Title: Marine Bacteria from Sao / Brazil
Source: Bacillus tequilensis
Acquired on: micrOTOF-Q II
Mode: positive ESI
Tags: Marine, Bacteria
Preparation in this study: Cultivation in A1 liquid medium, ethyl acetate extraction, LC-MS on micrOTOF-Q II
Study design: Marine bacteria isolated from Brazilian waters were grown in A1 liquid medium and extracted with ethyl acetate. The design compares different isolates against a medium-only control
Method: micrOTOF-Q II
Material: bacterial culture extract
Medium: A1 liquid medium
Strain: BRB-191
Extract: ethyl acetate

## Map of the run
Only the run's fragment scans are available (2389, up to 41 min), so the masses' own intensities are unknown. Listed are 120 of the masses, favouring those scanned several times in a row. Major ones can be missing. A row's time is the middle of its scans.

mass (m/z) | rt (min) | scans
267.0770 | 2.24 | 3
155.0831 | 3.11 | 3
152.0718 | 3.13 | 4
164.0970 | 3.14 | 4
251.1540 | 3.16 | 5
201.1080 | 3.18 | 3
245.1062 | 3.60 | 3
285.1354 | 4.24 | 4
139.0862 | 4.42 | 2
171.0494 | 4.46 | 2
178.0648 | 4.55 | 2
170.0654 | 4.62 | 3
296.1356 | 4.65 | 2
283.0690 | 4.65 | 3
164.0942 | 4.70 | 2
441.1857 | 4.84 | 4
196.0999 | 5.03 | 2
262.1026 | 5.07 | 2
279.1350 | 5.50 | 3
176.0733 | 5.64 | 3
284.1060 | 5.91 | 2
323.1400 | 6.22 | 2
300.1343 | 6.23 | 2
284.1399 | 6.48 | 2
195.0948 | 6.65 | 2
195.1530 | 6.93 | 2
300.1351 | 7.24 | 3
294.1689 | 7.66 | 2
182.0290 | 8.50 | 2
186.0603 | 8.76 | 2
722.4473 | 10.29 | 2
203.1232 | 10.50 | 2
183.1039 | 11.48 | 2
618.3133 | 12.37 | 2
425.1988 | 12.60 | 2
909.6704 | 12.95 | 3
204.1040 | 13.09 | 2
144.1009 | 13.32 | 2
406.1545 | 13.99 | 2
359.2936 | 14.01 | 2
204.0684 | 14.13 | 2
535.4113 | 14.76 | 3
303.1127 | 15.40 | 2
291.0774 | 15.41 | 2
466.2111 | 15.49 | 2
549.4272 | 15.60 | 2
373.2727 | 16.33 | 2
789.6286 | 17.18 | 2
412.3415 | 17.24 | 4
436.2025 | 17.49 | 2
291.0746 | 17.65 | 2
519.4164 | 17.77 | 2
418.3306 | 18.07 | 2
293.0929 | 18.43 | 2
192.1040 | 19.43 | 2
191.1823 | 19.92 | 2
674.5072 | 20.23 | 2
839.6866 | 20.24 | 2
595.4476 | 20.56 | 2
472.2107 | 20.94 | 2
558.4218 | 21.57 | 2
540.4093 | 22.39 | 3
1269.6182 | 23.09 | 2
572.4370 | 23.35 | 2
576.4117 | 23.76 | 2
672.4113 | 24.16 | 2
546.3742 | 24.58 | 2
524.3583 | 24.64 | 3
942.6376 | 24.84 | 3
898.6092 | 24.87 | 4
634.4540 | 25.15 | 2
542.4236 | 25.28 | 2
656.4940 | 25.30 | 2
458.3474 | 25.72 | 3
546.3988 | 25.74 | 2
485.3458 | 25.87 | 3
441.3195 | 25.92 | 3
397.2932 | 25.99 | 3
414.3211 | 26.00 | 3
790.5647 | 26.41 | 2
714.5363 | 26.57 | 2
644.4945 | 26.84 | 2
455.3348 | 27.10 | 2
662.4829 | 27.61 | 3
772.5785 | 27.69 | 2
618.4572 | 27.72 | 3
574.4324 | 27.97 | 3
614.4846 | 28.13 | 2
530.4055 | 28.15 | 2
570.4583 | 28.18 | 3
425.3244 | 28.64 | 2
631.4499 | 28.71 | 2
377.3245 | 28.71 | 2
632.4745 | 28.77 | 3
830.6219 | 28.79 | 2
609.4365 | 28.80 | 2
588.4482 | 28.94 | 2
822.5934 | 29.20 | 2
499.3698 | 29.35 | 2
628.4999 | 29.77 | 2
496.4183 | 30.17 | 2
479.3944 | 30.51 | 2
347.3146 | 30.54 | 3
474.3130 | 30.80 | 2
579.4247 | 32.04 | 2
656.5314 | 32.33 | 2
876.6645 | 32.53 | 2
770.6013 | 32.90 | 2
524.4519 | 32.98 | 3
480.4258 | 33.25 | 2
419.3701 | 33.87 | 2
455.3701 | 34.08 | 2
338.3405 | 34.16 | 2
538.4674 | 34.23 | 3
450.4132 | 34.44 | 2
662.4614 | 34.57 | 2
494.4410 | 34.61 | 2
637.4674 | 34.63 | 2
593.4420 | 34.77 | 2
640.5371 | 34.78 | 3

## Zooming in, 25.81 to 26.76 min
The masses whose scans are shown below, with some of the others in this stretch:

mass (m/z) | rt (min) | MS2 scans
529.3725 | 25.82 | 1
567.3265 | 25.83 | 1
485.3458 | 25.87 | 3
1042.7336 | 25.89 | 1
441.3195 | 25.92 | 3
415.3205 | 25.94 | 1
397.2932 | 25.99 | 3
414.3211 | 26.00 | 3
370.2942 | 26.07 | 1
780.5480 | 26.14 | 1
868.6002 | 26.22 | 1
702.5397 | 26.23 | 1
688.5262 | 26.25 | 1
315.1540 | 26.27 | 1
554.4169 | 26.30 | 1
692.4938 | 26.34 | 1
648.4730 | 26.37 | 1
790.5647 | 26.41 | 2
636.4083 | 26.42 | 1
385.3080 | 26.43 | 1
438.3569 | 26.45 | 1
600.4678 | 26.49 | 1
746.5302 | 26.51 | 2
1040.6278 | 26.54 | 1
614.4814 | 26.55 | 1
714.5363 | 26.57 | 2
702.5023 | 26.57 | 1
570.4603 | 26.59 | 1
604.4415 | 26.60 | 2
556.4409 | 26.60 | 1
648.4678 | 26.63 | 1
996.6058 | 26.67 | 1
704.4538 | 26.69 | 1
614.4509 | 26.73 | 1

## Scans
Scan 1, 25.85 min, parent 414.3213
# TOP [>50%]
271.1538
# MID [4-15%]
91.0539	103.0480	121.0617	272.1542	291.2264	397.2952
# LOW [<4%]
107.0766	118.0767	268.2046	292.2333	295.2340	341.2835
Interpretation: Tentatively CCCCCCC(C)(C)c1ccc(OCCOCCOCCOCCO)cc1 or a related isomer (C23H40O5, [M+NH4]+).
Chance of each structure for C23H40O5 [M+NH4]+: CCCCCCC(C)(C)c1ccc(OCCOCCOCCOCCO)cc1: 0.41 | other: 0.59
Annotated peaks: 91.0539: C7H7+ | 271.1538: C14H23O5+ (C9H21N lost) | 397.2952: C23H41O5+ (NH3 lost)

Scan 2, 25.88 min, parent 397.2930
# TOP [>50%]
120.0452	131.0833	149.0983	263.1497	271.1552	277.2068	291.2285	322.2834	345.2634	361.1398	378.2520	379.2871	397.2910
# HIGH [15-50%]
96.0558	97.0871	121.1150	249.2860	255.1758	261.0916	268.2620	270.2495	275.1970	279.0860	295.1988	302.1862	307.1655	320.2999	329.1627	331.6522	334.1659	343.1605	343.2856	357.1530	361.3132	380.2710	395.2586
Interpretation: Elutes with scan 1, and the two masses fit one molecule, C23H40O5, as [M+NH4]+ there and [M+H]+ here. That would make the ion C23H41O5+.

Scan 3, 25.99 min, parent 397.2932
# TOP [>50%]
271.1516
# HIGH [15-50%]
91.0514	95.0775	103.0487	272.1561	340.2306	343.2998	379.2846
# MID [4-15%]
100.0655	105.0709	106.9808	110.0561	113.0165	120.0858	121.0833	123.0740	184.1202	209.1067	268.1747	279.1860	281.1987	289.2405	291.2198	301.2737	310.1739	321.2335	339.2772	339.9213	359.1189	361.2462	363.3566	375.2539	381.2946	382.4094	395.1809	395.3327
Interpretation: Elutes with scan 1, and together they fit one molecule, C23H40O5, as [M+NH4]+ there and [M+H]+ here. That would make the ion C23H41O5+.

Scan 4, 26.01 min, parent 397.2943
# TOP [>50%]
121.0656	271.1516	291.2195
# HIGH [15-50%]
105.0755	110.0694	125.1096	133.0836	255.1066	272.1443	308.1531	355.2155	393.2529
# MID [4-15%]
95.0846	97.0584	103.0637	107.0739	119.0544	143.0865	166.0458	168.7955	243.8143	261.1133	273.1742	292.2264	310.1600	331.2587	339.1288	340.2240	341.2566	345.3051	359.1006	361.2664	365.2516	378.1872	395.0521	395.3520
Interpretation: Elutes with scan 1, and the two masses fit one molecule, C23H40O5, as [M+NH4]+ there and [M+H]+ here. The ion is then C23H41O5+.

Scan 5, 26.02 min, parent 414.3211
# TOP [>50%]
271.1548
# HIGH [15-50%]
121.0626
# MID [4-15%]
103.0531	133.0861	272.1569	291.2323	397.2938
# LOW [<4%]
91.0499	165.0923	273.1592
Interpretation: Tentatively CCCCCCC(C)(C)c1ccc(OCCOCCOCCOCCO)cc1 or a related isomer (C23H40O5, [M+NH4]+).
Chance of each structure for C23H40O5 [M+NH4]+: CCCCCCC(C)(C)c1ccc(OCCOCCOCCOCCO)cc1: 0.41 | other: 0.59
Annotated peaks: 103.0531: C8H7+ | 121.0626: C8H9O+ | 271.1548: C14H23O5+ (C9H21N lost) | 397.2938: C23H41O5+ (NH3 lost)

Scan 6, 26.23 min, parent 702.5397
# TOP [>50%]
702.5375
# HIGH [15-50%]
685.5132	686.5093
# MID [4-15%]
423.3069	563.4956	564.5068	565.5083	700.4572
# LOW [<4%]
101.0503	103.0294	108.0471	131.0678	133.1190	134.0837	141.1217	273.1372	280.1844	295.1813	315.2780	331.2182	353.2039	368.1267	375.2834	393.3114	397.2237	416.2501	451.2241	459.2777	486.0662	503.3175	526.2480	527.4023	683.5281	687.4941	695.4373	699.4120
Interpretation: Losses from the precursor: NH3 to 685.5132. Ranked ion formulas (unconfirmed): C41H72N3O6+ 0.47.

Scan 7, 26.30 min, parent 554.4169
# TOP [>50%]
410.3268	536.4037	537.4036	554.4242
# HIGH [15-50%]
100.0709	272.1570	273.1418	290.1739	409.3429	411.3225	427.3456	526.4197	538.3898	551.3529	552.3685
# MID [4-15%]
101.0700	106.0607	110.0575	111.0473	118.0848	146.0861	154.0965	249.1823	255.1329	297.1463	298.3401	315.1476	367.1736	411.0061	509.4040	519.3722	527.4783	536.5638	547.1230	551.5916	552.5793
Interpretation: Losses from the precursor: H2O to 536.4037, CO to 526.4197. Small ions: 118.0848 C5H12NO2+, 101.0700 C4H9N2O+.

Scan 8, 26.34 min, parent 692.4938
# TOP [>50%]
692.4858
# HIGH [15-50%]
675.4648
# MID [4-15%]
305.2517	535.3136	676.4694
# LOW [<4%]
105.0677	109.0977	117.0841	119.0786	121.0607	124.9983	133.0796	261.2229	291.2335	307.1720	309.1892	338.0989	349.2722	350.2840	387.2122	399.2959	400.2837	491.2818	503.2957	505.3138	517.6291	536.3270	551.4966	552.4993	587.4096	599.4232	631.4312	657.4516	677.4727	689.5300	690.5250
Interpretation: Tentative composition C36H70NO11+.
Annotated peaks: 105.0677: C8H9+ | 291.2335: C19H31O2+ | 307.1720: C14H27O7+ | 309.1892: C14H29O7+ | 349.2722: C22H37O3+ | 350.2840: C25H36N+ | 491.2818: C24H43O10+ | 535.3136: C26H47O11+ (C10H23N lost) | 551.4966: C35H67O4+ (CH3NO7 lost) | 552.4993: C34H66NO4+ (C2H4O7 lost) | 587.4096: C32H59O9+ (C4H11NO2 lost) | 657.4516: C36H65O10+ (H2O + NH3 lost) | 675.4648: C36H67O11+ (NH3 lost) | 692.4858: precursor

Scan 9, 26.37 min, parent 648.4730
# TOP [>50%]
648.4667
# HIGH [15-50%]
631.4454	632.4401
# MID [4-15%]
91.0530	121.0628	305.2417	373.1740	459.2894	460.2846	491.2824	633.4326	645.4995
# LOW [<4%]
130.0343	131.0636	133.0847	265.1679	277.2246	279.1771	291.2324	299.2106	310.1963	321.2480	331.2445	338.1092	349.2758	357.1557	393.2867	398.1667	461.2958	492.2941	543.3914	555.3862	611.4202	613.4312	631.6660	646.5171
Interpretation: Tentative composition C34H66NO10+. This scan alone may not settle the call.

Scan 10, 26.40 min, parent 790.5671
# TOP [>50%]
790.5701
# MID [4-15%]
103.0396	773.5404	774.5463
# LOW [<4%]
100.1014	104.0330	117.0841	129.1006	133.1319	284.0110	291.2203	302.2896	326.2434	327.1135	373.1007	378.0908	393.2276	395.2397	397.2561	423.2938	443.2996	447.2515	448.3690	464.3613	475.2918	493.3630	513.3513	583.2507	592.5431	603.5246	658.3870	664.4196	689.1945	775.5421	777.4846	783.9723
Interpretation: Losses from the precursor: NH3 to 773.5404. Small ions: 133.1319 C6H17N2O+, 104.0330 C3H6NO3+.

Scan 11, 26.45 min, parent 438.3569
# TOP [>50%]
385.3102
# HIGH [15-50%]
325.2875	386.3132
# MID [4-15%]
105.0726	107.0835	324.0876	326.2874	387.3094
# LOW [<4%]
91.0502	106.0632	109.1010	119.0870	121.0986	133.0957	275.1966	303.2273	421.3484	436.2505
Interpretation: C26H48NO4+; most likely C26H44O4 as [M+NH4]+. No structure assigned. Likely class: Steroids and steroid derivatives.
Annotated peaks: 107.0835: C8H11+ | 325.2875: C24H37+ | 385.3102: C26H41O2+ (2 H2O + NH3 lost)

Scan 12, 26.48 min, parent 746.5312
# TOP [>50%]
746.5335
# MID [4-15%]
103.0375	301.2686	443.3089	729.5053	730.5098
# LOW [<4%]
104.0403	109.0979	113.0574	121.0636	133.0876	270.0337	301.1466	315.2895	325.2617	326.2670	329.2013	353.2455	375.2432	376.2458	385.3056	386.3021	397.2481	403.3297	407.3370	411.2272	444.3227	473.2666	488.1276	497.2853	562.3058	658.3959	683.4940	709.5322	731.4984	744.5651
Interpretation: Losses from the precursor: NH3 to 729.5053. Small ions: 103.0375 C4H7O3+. Ranked ion formulas (unconfirmed): C42H72N3O8+ 0.27.

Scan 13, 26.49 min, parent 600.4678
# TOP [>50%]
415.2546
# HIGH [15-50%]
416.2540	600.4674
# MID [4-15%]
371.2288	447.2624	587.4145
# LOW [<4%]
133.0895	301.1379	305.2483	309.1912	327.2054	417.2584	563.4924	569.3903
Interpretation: Tentatively Polidocanol, CCCCCCCCCCCCOCCOCCOCCOCCOCCOCCOCCOCCOCCO or a related isomer (C30H62O10, [M+NH4]+). Likely class: Organooxygen compounds.
Chance of each structure for C30H62O10 [M+NH4]+: Polidocanol, CCCCCCCCCCCCOCCOCCOCCOCCOCCOCCOCCOCCOCCO: 0.29 | CCCCCCCCCCC(C)OCCOCCOCCOCCOCCOCCOCCOCCOCCO (in silico): 0.06 | other: 0.65
Annotated peaks: 371.2288: C16H35O9+ | 415.2546: C18H39O10+ (C12H27N lost) | 600.4674: precursor

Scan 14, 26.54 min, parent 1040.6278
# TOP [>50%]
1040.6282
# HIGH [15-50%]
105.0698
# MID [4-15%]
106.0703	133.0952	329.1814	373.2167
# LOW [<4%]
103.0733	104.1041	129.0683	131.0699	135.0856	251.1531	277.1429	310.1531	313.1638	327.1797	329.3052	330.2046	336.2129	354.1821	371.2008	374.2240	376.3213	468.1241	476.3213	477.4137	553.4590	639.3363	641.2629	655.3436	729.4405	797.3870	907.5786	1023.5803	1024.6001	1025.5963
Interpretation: Small ions: 133.0952 C5H13N2O2+, 105.0698 C8H9+.

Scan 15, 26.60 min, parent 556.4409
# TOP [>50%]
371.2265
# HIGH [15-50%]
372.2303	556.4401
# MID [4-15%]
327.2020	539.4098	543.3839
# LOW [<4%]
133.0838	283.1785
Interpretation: Tentatively Octaethylene glycol monododecyl ether, CCCCCCCCCCCCOCCOCCOCCOCCOCCOCCOCCOCCO or a related isomer (C28H58O9, [M+NH4]+).
Annotated peaks: 327.2020: C14H31O8+ | 371.2265: C16H35O9+ (C12H27N lost) | 539.4098: C28H59O9+ (NH3 lost) | 556.4401: precursor

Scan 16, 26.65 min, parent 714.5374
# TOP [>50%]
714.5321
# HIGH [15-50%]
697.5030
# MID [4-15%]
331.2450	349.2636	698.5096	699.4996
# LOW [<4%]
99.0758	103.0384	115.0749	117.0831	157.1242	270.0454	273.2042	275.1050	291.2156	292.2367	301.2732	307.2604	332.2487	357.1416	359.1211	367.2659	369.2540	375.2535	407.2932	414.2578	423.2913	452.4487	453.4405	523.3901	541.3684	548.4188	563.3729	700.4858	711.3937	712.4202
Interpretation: Losses from the precursor: NH3 to 697.5030. Small ions: 103.0384 C4H7O3+.

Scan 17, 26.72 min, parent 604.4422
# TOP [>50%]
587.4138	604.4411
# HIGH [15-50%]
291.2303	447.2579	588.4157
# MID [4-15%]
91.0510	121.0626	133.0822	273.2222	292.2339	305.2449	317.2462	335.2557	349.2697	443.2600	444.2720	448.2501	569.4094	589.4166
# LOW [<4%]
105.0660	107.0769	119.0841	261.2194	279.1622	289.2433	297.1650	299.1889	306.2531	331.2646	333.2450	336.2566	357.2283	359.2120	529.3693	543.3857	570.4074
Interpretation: C32H62NO9+; most likely C32H58O9 as [M+NH4]+. No structure assigned.
Annotated peaks: 121.0626: C8H9O+ | 261.2194: C18H29O+ | 273.2222: C19H29O+ | 291.2303: C19H31O2+ | 305.2449: C20H33O2+ | 317.2462: C21H33O2+ | 331.2646: C22H35O2+ | 447.2579: C22H39O9+ (C10H23N lost) | 448.2501: C21H38NO9+ (C11H24 lost) | 529.3693: C29H53O8+ (C3H9NO lost) | 543.3857: C30H55O8+ (C2H7NO lost) | 587.4138: C32H59O9+ (NH3 lost) | 604.4411: precursor

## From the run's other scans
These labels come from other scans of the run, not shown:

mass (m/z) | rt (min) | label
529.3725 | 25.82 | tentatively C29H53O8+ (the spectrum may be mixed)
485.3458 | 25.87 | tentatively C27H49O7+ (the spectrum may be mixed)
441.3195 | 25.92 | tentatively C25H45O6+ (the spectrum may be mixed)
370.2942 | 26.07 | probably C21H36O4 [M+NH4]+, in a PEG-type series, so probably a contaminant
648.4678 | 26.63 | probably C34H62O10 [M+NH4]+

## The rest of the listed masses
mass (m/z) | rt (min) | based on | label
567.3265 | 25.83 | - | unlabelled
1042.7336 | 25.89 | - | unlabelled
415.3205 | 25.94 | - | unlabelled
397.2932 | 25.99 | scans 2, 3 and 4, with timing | probably [M+H]+ of the molecule that gives 414.3211 (tentatively CCCCCCC(C)(C)c1ccc(OCCOCCOCCOCCO)cc1 or an isomer), usually a lab contaminant
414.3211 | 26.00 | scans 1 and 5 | tentatively CCCCCCC(C)(C)c1ccc(OCCOCCOCCOCCO)cc1 or an isomer, C23H40O5 [M+NH4]+, usually a lab contaminant
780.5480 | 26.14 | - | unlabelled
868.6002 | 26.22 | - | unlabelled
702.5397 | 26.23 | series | likely a PEG-type polymer or detergent, one of a series 44.026 Da apart in neutral mass
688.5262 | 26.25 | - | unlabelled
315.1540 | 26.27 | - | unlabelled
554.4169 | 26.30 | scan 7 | unlabelled
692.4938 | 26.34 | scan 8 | tentatively C36H70NO11+
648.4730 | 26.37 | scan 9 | tentatively C34H66NO10+
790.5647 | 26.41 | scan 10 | unlabelled
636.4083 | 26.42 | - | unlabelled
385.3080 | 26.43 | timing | probably [M+H-2H2O]+ of the molecule that gives 438.3569 (C26H44O4)
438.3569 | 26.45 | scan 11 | probably C26H44O4 [M+NH4]+
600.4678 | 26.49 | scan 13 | tentatively Polidocanol or an isomer, C30H62O10 [M+NH4]+, usually a lab contaminant
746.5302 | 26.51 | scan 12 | unlabelled
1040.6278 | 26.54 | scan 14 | unlabelled
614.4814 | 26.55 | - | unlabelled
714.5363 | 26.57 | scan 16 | unlabelled
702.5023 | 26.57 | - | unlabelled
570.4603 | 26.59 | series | likely a PEG-type polymer or detergent, one of a series 44.026 Da apart in neutral mass
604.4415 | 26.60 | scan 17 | probably C32H58O9 [M+NH4]+
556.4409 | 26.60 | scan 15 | tentatively Octaethylene glycol monododecyl ether or an isomer, C28H58O9 [M+NH4]+, usually a lab contaminant
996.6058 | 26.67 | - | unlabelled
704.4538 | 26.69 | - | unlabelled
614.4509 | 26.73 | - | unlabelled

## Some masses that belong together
- At 26.00 min, 2 masses probably come from one molecule, tentatively CCCCCCC(C)(C)c1ccc(OCCOCCOCCOCCO)cc1 or an isomer (C23H40O5), usually a lab contaminant: 414.3211 [M+NH4]+ and 397.2932 [M+H]+.
- At 26.45 min, 2 masses probably come from one molecule, C26H44O4: 438.3569 [M+NH4]+ and 385.3080 [M+H-2H2O]+.